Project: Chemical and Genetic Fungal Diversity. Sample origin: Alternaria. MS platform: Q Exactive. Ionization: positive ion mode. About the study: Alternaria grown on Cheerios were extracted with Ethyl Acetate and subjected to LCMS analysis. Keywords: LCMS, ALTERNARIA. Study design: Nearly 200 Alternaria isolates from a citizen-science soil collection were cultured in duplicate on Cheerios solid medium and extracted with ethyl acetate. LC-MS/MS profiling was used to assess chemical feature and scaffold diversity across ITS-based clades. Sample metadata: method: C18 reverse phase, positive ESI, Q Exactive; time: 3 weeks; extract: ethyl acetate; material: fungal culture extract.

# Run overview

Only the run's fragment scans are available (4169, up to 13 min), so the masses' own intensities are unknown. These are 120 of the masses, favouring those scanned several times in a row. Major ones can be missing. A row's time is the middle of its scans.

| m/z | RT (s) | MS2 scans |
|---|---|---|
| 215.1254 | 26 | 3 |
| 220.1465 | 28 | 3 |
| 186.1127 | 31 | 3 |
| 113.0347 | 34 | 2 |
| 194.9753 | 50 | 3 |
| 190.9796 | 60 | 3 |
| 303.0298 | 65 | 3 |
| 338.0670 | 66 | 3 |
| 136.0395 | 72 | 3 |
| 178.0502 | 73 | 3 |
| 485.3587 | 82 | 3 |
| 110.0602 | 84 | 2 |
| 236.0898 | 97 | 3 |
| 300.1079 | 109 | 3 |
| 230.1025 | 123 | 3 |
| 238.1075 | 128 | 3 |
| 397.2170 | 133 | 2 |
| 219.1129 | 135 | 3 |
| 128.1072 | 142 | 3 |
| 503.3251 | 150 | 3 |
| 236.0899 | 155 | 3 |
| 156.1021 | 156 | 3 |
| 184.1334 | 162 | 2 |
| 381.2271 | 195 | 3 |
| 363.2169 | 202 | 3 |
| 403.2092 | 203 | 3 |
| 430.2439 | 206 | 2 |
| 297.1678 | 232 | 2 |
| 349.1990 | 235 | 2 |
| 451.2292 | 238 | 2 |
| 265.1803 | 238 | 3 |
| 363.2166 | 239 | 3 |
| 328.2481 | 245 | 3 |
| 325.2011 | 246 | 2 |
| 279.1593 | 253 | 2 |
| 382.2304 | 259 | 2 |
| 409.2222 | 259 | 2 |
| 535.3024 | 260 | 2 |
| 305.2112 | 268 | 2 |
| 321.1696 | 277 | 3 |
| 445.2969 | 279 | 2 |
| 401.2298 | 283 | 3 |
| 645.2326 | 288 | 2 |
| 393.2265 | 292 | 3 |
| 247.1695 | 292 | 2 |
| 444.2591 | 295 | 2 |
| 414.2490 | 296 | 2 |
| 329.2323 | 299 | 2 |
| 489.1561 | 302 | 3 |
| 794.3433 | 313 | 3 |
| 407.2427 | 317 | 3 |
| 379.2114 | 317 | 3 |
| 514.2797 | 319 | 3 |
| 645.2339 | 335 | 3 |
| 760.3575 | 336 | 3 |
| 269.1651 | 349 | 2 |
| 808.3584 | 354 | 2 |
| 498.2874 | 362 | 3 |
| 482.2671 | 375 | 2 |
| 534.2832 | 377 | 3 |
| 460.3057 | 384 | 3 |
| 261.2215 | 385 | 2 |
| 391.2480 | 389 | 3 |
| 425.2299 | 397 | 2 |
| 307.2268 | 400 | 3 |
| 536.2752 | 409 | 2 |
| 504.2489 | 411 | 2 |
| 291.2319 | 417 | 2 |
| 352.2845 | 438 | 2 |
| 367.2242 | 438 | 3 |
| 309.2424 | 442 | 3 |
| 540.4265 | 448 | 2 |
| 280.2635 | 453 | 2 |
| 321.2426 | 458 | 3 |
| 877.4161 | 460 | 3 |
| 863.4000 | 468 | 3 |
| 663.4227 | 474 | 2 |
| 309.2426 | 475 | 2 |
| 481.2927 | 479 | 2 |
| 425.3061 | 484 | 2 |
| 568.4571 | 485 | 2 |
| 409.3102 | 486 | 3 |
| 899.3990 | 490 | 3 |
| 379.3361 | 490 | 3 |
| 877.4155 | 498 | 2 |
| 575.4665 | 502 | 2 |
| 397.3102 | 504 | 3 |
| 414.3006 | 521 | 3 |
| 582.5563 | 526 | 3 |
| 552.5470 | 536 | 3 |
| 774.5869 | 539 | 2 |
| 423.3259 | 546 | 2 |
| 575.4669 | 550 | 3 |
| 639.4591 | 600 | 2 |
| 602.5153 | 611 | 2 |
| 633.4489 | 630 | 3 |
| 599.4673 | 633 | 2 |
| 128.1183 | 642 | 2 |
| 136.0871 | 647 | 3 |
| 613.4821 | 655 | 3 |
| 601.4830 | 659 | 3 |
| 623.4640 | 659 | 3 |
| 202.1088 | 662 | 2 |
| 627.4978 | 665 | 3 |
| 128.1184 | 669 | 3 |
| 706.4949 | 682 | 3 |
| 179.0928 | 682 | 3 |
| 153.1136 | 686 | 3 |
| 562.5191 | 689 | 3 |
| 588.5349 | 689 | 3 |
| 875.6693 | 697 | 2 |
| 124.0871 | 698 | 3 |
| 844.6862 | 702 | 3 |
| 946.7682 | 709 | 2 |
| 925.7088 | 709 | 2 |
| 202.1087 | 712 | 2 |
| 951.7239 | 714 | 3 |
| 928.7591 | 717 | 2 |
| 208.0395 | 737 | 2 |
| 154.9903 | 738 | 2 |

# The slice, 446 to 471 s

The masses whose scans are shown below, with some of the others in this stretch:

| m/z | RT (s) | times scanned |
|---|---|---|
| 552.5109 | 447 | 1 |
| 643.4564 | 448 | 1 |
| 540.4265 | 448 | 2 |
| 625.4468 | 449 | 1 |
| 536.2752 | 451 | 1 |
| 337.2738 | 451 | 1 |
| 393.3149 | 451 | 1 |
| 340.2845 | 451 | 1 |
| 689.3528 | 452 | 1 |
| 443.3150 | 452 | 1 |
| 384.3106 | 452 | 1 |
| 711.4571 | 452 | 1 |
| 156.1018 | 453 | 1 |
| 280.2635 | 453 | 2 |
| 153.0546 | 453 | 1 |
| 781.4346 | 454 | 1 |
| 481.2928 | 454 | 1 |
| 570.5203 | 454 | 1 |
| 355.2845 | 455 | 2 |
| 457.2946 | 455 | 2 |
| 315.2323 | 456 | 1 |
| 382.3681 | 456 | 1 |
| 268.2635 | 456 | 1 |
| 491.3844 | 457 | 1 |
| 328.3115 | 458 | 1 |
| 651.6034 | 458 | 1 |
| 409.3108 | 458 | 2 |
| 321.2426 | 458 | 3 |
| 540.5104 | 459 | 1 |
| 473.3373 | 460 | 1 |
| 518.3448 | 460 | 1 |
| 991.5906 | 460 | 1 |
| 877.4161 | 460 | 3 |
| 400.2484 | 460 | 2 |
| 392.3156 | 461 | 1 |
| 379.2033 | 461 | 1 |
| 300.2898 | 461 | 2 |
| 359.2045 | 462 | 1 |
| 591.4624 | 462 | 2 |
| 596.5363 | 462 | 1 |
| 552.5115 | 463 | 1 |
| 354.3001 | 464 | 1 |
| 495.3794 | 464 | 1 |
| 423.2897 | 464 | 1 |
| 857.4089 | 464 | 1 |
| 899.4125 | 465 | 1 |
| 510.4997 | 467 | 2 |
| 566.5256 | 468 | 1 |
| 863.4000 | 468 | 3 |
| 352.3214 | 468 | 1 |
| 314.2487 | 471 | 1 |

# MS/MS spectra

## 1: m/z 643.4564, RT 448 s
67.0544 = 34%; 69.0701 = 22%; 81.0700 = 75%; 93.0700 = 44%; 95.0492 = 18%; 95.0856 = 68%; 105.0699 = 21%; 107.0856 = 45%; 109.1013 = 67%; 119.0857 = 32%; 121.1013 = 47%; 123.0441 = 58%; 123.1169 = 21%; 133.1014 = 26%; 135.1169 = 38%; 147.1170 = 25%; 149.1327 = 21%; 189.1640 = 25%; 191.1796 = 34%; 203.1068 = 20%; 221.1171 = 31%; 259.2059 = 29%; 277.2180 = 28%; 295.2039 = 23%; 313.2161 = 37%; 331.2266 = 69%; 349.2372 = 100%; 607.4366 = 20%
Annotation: The ion is C39H63O7+. (p = 0.98).
Assigned peaks: 67.0544 C5H7+; 69.0701 C5H9+; 81.0700 C6H9+; 93.0700 C7H9+; 95.0492 C6H7O+; 95.0856 C7H11+; 105.0699 C8H9+; 107.0856 C8H11+; 109.1013 C8H13+; 119.0857 C9H11+; 123.0441 C7H7O2+; 123.1169 C9H15+; 133.1014 C10H13+; 135.1169 C10H15+; 147.1170 C11H15+; 149.1327 C11H17+; 189.1640 C14H21+; 191.1796 C14H23+; 203.1068 C13H15O2+; 221.1171 C13H17O3+; 259.2059 C18H27O+; 313.2161 C21H29O2+; 331.2266 C21H31O3+; 349.2372 C21H33O4+; 607.4366 C39H59O5+

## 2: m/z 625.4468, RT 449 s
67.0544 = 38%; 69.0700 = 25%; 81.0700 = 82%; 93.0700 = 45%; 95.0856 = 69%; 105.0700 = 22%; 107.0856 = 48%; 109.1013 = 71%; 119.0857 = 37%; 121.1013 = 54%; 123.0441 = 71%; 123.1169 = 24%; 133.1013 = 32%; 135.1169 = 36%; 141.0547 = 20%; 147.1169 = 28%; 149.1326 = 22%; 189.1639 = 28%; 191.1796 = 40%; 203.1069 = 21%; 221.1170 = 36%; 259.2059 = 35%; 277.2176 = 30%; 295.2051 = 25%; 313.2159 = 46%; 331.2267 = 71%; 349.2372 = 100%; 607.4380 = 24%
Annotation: Best ion formula, uncertain: C39H61O6+. (p = 0.88).
Assigned peaks: 67.0544 C5H7+; 69.0700 C5H9+; 81.0700 C6H9+; 93.0700 C7H9+; 95.0856 C7H11+; 105.0700 C8H9+; 107.0856 C8H11+; 109.1013 C8H13+; 119.0857 C9H11+; 123.0441 C7H7O2+; 123.1169 C9H15+; 133.1013 C10H13+; 135.1169 C10H15+; 141.0547 C7H9O3+; 147.1169 C11H15+; 149.1326 C11H17+; 189.1639 C14H21+; 191.1796 C14H23+; 203.1069 C13H15O2+; 221.1170 C13H17O3+; 259.2059 C18H27O+; 295.2051 C21H27O+; 313.2159 C21H29O2+; 331.2267 C21H31O3+; 349.2372 C21H33O4+; 607.4380 C39H59O5+

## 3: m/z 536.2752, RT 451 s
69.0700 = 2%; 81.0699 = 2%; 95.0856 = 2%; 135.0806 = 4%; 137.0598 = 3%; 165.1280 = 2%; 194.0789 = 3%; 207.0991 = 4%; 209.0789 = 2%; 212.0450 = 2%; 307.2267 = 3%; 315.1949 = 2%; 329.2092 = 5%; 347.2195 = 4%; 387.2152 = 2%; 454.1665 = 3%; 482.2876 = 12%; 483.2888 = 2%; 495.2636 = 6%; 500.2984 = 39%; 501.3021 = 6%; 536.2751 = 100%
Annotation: C27H44ClNNaO6+; most likely C27H44ClNO6 as [M+Na]+. No structure assigned. (p = 0.93).
Assigned peaks: 69.0700 C5H9+; 81.0699 C6H9+; 95.0856 C7H11+; 135.0806 C9H11O+; 137.0598 C8H9O2+; 165.1280 C11H17O+; 194.0789 C8H13NNaO3+; 207.0991 C10H16NaO3+; 209.0789 C9H14NaO4+; 212.0450 C8H12ClNNaO2+; 307.2267 C19H31O3+; 315.1949 C20H27O3+; 329.2092 C19H30NaO3+; 347.2195 C19H32NaO4+; 387.2152 C21H32NaO5+; 500.2984 C27H43NNaO6+; 536.2751 precursor

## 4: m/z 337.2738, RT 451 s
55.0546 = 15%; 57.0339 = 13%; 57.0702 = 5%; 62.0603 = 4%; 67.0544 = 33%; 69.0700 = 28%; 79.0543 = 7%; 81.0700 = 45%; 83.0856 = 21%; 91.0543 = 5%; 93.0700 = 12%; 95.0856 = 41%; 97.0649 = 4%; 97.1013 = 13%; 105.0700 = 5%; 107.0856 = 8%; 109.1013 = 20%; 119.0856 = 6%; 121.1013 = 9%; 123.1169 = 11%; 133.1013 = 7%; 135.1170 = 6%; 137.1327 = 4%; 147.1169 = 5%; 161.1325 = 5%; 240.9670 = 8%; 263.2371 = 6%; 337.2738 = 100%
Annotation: Lipid MG 18:2 (C21H38O4, [M+H-H2O]+); chains and positions are not fixed. (p = 0.91).
Assigned peaks: 55.0546 C4H7+; 57.0339 C3H5O+; 57.0702 C4H9+; 67.0544 C5H7+; 69.0700 C5H9+; 79.0543 C6H7+; 81.0700 C6H9+; 83.0856 C6H11+; 91.0543 C7H7+; 93.0700 C7H9+; 95.0856 C7H11+; 97.0649 C6H9O+; 97.1013 C7H13+; 105.0700 C8H9+; 107.0856 C8H11+; 109.1013 C8H13+; 119.0856 C9H11+; 123.1169 C9H15+; 133.1013 C10H13+; 135.1170 C10H15+; 137.1327 C10H17+; 147.1169 C11H15+; 161.1325 C12H17+; 263.2371 C18H31O+; 337.2738 precursor

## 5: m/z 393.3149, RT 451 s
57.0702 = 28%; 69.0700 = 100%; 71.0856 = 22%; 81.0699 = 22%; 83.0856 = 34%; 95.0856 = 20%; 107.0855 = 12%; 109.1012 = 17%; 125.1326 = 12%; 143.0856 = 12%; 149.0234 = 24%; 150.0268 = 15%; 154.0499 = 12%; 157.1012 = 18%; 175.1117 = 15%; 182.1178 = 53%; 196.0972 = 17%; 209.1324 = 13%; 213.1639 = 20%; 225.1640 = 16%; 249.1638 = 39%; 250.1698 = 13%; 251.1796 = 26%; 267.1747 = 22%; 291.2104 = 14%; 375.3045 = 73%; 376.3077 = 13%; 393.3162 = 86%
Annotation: The ion is C28H41O+. (p = 0.96). Class: Steroids and steroid derivatives.
Assigned peaks: 57.0702 C4H9+; 69.0700 C5H9+; 71.0856 C5H11+; 81.0699 C6H9+; 83.0856 C6H11+; 95.0856 C7H11+; 107.0855 C8H11+; 109.1012 C8H13+; 125.1326 C9H17+; 143.0856 C11H11+; 157.1012 C12H13+; 175.1117 C12H15O+; 209.1324 C16H17+; 213.1639 C16H21+; 225.1640 C17H21+; 249.1638 C19H21+; 251.1796 C19H23+; 267.1747 C19H23O+; 291.2104 C22H27+; 375.3045 C28H39+; 393.3162 precursor

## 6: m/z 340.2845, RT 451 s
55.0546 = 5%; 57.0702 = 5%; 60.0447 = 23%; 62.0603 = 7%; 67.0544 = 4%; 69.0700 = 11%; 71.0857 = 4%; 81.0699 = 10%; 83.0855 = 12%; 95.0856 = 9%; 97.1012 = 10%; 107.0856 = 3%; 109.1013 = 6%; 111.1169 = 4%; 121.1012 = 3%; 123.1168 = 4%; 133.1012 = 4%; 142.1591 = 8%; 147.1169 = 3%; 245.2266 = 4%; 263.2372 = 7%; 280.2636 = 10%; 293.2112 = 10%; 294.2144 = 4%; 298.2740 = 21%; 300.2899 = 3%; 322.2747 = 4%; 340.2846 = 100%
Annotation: C20H38NO3+; most likely C20H37NO3 as [M+H]+. No structure assigned. (p = 0.79).
Assigned peaks: 55.0546 C4H7+; 57.0702 C4H9+; 60.0447 C2H6NO+; 62.0603 C2H8NO+; 67.0544 C5H7+; 69.0700 C5H9+; 71.0857 C5H11+; 81.0699 C6H9+; 83.0855 C6H11+; 95.0856 C7H11+; 97.1012 C7H13+; 107.0856 C8H11+; 109.1013 C8H13+; 111.1169 C8H15+; 123.1168 C9H15+; 133.1012 C10H13+; 142.1591 C9H20N+; 147.1169 C11H15+; 245.2266 C18H29+; 263.2372 C18H31O+; 280.2636 C18H34NO+; 298.2740 C18H36NO2+; 322.2747 C20H36NO2+; 340.2846 precursor

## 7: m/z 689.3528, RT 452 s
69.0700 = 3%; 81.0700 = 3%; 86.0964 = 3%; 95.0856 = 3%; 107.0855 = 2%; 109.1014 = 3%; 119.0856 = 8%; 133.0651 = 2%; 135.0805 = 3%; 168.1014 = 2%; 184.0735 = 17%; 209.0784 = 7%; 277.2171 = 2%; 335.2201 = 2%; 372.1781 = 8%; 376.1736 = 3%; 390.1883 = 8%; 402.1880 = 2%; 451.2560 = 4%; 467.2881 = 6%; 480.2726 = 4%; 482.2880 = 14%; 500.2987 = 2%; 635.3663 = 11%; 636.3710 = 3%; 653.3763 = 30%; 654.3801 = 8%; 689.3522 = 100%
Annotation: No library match. No formula scored well. Mass differences fit HCl to 653.3763. By mass alone: 135.0805 C9H11O+, 119.0856 C9H11+, 109.1014 C8H13+, 107.0855 C8H11+, 95.0856 C7H11+, 86.0964 C5H12N+, 81.0700 C6H9+, 69.0700 C5H9+.

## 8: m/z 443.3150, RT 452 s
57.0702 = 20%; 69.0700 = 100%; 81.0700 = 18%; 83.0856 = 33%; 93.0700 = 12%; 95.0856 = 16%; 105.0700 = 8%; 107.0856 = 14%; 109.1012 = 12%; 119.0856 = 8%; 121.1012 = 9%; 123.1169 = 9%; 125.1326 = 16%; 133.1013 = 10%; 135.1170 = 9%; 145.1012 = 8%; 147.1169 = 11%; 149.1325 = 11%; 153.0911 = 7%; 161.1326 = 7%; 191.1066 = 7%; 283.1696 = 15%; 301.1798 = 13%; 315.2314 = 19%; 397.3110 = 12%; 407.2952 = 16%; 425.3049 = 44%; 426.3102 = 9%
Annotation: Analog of Ergosterol peroxide (CC(C)C(C)C=CC(C)C1CCC2C1(C)CCC1C23C=CC2(CC(O)CCC12C)OO3); mass difference +13.9793, +O -H2. 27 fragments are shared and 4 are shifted. Ion C28H43O4+, neutral C28H42O4. The scaffold is a hypothesis.
Assigned peaks: 57.0702 C4H9+; 69.0700 C5H9+; 81.0700 C6H9+; 83.0856 C6H11+; 93.0700 C7H9+; 95.0856 C7H11+; 105.0700 C8H9+; 107.0856 C8H11+; 109.1012 C8H13+; 119.0856 C9H11+; 123.1169 C9H15+; 133.1013 C10H13+; 135.1170 C10H15+; 145.1012 C11H13+; 147.1169 C11H15+; 149.1325 C11H17+; 161.1326 C12H17+; 191.1066 C12H15O2+; 283.1696 C19H23O2+; 407.2952 C28H39O2+; 425.3049 C28H41O3+

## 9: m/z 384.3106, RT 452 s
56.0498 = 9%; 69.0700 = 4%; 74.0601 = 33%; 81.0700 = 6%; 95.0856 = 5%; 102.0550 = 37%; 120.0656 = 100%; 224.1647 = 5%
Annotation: The ion is C22H42NO4+. (p = 1.00).
Assigned peaks: 56.0498 C3H6N+; 69.0700 C5H9+; 74.0601 C3H8NO+; 81.0700 C6H9+; 95.0856 C7H11+; 102.0550 C4H8NO2+; 120.0656 C4H10NO3+; 224.1647 C13H22NO2+

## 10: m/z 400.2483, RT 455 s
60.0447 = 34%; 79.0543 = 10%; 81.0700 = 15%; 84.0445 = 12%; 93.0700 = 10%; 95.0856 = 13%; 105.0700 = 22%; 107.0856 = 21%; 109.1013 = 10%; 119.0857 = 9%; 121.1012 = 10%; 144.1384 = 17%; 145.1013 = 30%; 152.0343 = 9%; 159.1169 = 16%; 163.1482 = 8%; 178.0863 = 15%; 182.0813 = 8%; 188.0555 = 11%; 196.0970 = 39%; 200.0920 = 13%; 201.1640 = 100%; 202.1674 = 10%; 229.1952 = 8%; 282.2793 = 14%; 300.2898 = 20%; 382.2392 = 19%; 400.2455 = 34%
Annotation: Tentative: Altersetin (C24H33NO4, [M+H]+), CC=CC=CC1C=CC2CC(C)CCC2C1(C)C(O)=C1C(=O)C(C(C)O)N=C1O, or a close isomer. The spectrum does not separate it from CC=CC=CC1C=CC2CC(C)CCC2C1(C)C(=O)c1c(O)[nH]c(C(C)O)c1O.
Assigned peaks: 79.0543 C6H7+; 81.0700 C6H9+; 84.0445 C4H6NO+; 93.0700 C7H9+; 95.0856 C7H11+; 105.0700 C8H9+; 107.0856 C8H11+; 109.1013 C8H13+; 119.0857 C9H11+; 145.1013 C11H13+; 152.0343 C7H6NO3+; 159.1169 C12H15+; 163.1482 C12H19+; 178.0863 C10H12NO2+; 182.0813 C9H12NO3+; 196.0970 C10H14NO3+; 201.1640 C15H21+; 382.2392 C24H32NO3+; 400.2455 precursor

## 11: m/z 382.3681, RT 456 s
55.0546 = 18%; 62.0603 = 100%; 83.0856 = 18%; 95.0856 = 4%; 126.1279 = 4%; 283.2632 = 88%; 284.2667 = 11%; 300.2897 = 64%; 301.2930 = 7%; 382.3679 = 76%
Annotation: Fragments are those of a N-acylethanolamine. Mass fits NAE 22:1, C24H47NO2, as [M+H]+.
Assigned peaks: 55.0546 C4H7+; 62.0603 C2H8NO+; 83.0856 C6H11+; 95.0856 C7H11+; 126.1279 C8H16N+; 283.2632 C18H35O2+; 300.2897 C18H38NO2+; 382.3679 precursor

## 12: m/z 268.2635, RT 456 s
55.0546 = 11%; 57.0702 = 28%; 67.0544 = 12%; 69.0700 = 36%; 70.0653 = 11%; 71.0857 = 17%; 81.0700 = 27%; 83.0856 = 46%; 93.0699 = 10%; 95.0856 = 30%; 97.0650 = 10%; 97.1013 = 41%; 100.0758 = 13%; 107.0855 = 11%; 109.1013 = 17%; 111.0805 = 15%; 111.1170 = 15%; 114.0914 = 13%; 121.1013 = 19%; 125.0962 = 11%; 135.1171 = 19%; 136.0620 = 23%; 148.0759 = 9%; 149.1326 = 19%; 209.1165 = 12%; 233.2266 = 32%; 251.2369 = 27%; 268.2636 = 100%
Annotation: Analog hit: FA 18:1 amide | [M+H]+ | delta -14.0157 | -CH2. (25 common, 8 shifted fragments) Formula C17H33NO, [M+H]+. Reads as one CH2 fewer (demethylated form or lower homolog). The scaffold is a hypothesis.
Assigned peaks: 55.0546 C4H7+; 57.0702 C4H9+; 67.0544 C5H7+; 69.0700 C5H9+; 71.0857 C5H11+; 81.0700 C6H9+; 83.0856 C6H11+; 93.0699 C7H9+; 95.0856 C7H11+; 97.0650 C6H9O+; 97.1013 C7H13+; 100.0758 C5H10NO+; 107.0855 C8H11+; 109.1013 C8H13+; 111.0805 C7H11O+; 111.1170 C8H15+; 114.0914 C6H12NO+; 125.0962 C8H13O+; 135.1171 C10H15+; 233.2266 C17H29+; 251.2369 C17H31O+; 268.2636 precursor

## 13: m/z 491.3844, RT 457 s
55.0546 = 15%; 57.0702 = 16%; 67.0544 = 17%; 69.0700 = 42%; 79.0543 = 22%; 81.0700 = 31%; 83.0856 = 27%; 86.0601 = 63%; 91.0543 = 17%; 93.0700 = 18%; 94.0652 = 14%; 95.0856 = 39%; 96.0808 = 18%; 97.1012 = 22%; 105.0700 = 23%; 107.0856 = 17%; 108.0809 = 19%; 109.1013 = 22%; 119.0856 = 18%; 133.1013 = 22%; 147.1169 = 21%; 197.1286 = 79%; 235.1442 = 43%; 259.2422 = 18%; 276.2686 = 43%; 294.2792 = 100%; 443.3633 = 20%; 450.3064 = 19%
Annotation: The ion is C29H51N2O4+. (p = 0.95).
Assigned peaks: 55.0546 C4H7+; 57.0702 C4H9+; 67.0544 C5H7+; 69.0700 C5H9+; 79.0543 C6H7+; 81.0700 C6H9+; 83.0856 C6H11+; 86.0601 C4H8NO+; 91.0543 C7H7+; 93.0700 C7H9+; 94.0652 C6H8N+; 95.0856 C7H11+; 96.0808 C6H10N+; 97.1012 C7H13+; 105.0700 C8H9+; 107.0856 C8H11+; 108.0809 C7H10N+; 109.1013 C8H13+; 119.0856 C9H11+; 133.1013 C10H13+; 147.1169 C11H15+; 197.1286 C10H17N2O2+; 235.1442 C13H19N2O2+; 259.2422 C19H31+; 276.2686 C19H34N+; 294.2792 C19H36NO+; 443.3633 C28H47N2O2+

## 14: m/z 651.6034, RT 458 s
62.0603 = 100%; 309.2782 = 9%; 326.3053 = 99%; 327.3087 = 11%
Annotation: The ion is C40H79N2O4+. (p = 1.00). Class: Organonitrogen compounds.
Assigned peaks: 62.0603 C2H8NO+; 309.2782 C20H37O2+; 326.3053 C20H40NO2+

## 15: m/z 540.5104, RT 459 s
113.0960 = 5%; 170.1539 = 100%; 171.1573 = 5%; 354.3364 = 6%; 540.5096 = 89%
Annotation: Best ion formula, uncertain: C32H66N3O3+. (p = 0.61).
Assigned peaks: 113.0960 C7H13O+; 170.1539 C10H20NO+; 354.3364 C22H44NO2+; 540.5096 precursor

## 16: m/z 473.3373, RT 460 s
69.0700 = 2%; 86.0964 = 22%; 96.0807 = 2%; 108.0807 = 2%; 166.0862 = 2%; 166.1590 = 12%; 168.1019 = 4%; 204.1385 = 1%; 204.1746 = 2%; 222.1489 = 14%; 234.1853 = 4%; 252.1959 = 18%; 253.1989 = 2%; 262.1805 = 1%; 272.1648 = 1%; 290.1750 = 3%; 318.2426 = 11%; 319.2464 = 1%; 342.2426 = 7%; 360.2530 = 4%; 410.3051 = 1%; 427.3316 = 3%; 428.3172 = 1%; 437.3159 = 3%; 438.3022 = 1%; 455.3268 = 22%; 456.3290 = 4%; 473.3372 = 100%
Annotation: The ion is C28H45N2O4+. (p = 1.00).
Assigned peaks: 69.0700 C5H9+; 86.0964 C5H12N+; 96.0807 C6H10N+; 108.0807 C7H10N+; 166.0862 C9H12NO2+; 166.1590 C11H20N+; 168.1019 C9H14NO2+; 204.1385 C13H18NO+; 204.1746 C14H22N+; 222.1489 C13H20NO2+; 234.1853 C15H24NO+; 252.1959 C15H26NO2+; 262.1805 C16H24NO2+; 272.1648 C17H22NO2+; 290.1750 C17H24NO3+; 318.2426 C20H32NO2+; 342.2426 C22H32NO2+; 360.2530 C22H34NO3+; 410.3051 C27H40NO2+; 427.3316 C27H43N2O2+; 428.3172 C27H42NO3+; 437.3159 C28H41N2O2+; 455.3268 C28H43N2O3+; 473.3372 precursor

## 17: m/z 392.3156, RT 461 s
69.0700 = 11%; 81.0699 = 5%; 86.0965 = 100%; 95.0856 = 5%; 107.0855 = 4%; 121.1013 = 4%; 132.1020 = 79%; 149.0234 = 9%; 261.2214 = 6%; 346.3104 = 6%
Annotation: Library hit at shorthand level: FA 18:3 amide of leucine | C24H41NO3 | [M+H]+.
Assigned peaks: 81.0699 C6H9+; 86.0965 C5H12N+; 95.0856 C7H11+; 107.0855 C8H11+; 132.1020 C6H14NO2+; 149.0234 C8H5O3+; 261.2214 C18H29O+; 346.3104 C23H40NO+

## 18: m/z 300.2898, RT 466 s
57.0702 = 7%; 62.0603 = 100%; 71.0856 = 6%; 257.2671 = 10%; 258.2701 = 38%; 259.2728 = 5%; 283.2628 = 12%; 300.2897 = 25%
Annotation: N-acylethanolamine; NAE 16:0; C18H37NO2; [M+H]+.
Assigned peaks: 57.0702 C4H9+; 62.0603 C2H8NO+; 71.0856 C5H11+; 283.2628 C18H35O2+; 300.2897 precursor

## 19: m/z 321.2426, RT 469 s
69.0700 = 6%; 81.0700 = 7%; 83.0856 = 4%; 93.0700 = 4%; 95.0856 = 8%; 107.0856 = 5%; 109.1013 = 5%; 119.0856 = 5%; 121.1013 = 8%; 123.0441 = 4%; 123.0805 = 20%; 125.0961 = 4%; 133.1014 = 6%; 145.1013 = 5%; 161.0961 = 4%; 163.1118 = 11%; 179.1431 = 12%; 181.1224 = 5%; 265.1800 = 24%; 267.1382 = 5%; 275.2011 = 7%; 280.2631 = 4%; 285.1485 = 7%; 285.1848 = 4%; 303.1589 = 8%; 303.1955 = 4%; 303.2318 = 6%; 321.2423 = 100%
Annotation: The ion is C20H33O3+. (p = 0.99).
Assigned peaks: 69.0700 C5H9+; 81.0700 C6H9+; 83.0856 C6H11+; 93.0700 C7H9+; 95.0856 C7H11+; 107.0856 C8H11+; 109.1013 C8H13+; 119.0856 C9H11+; 123.0441 C7H7O2+; 123.0805 C8H11O+; 125.0961 C8H13O+; 133.1014 C10H13+; 145.1013 C11H13+; 161.0961 C11H13O+; 163.1118 C11H15O+; 179.1431 C12H19O+; 181.1224 C11H17O2+; 265.1800 C16H25O3+; 275.2011 C18H27O2+; 303.2318 C20H31O2+; 321.2423 precursor

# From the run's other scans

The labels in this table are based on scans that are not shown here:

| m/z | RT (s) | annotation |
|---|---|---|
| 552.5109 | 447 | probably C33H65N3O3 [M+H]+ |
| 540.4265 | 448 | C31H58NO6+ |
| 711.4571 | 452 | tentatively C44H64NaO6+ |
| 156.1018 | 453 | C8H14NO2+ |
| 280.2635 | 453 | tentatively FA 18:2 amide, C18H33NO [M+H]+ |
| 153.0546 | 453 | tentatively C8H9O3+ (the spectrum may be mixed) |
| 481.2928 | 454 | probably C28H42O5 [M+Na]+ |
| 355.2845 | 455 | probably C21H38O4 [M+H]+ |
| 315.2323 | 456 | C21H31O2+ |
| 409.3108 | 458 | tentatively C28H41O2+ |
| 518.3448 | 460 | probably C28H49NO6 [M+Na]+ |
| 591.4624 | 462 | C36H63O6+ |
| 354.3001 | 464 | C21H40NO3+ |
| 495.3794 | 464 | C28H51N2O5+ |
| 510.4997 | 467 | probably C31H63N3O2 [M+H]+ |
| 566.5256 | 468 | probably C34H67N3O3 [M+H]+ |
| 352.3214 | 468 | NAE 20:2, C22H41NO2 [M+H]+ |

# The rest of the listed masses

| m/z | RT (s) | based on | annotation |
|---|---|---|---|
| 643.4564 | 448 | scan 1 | C39H63O7+ |
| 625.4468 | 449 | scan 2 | tentatively C39H61O6+ |
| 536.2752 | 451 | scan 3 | probably C27H44ClNO6 [M+Na]+ |
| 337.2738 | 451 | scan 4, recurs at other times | MG 18:2, C21H38O4 [M+H-H2O]+ (perhaps background, or a peak's tail) |
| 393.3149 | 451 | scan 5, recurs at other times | C28H41O+ (perhaps background, or a peak's tail) |
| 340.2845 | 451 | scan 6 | probably C20H37NO3 [M+H]+ |
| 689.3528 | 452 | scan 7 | not assigned |
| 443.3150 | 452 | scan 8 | C28H43O4+ |
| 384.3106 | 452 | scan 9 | C22H42NO4+ |
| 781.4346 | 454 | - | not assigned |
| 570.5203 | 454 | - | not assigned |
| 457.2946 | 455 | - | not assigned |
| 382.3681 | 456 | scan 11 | NAE 22:1, C24H47NO2 [M+H]+ |
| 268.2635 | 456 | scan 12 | probably C17H33NO [M+H]+ |
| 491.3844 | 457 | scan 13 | C29H51N2O4+ |
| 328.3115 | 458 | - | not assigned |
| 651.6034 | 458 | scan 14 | C40H79N2O4+ |
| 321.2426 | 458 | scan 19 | C20H33O3+ |
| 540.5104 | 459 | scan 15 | tentatively C32H66N3O3+ |
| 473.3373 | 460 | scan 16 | C28H45N2O4+ |
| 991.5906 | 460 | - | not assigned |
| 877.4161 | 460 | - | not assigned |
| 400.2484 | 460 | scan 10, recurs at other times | tentatively Altersetin or an isomer, C24H33NO4 [M+H]+ (perhaps background, or a peak's tail) |
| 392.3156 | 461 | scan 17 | putatively FA 18:3 amide of leucine, C24H41NO3 [M+H]+ |
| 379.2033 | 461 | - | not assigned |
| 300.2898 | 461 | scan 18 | NAE 16:0, C18H37NO2 [M+H]+ |
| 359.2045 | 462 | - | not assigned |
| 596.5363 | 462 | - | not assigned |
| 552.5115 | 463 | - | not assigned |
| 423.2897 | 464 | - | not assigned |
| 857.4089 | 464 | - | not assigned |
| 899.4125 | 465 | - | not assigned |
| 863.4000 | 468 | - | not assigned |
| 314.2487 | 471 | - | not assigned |